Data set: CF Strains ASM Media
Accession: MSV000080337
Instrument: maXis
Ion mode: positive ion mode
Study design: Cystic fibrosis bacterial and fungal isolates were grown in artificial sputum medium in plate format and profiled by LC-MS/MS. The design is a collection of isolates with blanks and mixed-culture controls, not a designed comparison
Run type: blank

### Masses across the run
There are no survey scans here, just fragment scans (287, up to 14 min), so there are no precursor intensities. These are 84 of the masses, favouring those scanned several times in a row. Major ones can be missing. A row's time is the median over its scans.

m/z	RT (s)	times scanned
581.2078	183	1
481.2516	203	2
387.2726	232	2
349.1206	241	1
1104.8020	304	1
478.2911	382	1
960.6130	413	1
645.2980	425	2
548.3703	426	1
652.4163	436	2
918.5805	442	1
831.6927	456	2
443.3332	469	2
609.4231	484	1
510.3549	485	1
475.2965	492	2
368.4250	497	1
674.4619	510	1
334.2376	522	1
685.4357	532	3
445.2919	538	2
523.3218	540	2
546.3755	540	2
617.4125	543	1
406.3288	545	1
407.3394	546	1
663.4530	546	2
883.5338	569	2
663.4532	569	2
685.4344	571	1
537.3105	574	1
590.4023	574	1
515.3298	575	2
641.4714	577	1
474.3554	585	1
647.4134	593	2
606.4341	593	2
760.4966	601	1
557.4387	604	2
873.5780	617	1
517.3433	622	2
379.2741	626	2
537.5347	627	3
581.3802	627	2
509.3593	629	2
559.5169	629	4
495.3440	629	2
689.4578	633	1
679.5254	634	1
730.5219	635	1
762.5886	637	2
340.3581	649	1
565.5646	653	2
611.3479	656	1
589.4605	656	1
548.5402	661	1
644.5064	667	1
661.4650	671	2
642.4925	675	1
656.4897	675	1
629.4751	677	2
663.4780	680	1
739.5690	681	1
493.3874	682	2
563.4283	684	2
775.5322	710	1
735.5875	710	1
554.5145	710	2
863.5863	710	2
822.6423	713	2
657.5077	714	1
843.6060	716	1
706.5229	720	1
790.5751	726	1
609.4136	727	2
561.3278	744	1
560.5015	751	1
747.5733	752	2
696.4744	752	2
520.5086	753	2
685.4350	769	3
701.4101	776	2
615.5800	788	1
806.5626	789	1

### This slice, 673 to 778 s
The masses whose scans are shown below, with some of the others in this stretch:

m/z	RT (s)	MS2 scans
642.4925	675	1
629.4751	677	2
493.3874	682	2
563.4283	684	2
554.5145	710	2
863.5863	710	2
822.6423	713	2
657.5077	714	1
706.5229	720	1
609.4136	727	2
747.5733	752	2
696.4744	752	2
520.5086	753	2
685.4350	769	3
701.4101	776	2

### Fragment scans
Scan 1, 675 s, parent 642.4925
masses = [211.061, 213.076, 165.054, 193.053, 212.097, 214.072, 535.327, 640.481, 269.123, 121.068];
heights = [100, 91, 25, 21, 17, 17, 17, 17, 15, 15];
No annotation.

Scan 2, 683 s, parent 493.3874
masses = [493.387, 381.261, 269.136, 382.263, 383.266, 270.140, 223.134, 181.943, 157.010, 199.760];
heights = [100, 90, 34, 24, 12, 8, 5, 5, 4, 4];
Formula candidates: C25H53N2O7+ 0.18.

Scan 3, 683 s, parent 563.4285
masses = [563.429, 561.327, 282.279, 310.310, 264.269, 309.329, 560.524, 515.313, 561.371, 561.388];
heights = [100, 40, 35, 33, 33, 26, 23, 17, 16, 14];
Tentative composition C29H59N2O8+. A better scan would help confirm this.

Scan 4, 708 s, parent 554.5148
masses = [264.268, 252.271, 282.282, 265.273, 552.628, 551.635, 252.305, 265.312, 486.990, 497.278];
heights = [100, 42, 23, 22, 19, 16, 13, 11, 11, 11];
Likely the lipid Cer 34:1;O3 (C34H67NO4, [M+H]+). Confidence 0.74.
Annotated peaks: 282.282: C18H36NO+; 264.268: C18H34N+; 252.271: C17H34N+

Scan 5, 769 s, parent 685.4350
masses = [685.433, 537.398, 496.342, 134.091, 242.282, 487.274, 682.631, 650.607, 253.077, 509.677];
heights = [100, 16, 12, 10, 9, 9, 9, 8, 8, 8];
Composition C42H63NaO4P+; not identified further. Another ion of the same compound would help confirm this.

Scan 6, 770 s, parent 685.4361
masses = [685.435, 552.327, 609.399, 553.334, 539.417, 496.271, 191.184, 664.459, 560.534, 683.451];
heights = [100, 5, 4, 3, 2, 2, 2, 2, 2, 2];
Composition C42H63NaO4P+; not identified further. Another ion of the same compound would help confirm this.

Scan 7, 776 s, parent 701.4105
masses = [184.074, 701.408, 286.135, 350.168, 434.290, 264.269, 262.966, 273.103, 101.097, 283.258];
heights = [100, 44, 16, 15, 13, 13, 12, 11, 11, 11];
Small ions: 101.097 C6H13O+.

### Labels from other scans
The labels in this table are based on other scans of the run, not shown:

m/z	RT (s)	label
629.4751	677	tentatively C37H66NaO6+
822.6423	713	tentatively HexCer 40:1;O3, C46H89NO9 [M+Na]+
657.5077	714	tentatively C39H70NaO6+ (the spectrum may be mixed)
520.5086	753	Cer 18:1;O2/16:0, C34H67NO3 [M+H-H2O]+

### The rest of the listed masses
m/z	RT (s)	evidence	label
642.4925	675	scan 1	unlabelled
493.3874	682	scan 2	unlabelled
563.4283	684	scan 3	tentatively C29H59N2O8+
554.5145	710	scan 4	likely Cer 34:1;O3, C34H67NO4 [M+H]+
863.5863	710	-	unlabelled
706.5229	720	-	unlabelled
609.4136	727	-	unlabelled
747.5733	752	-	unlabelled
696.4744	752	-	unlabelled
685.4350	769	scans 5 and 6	probably C42H63NaO4P+
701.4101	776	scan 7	unlabelled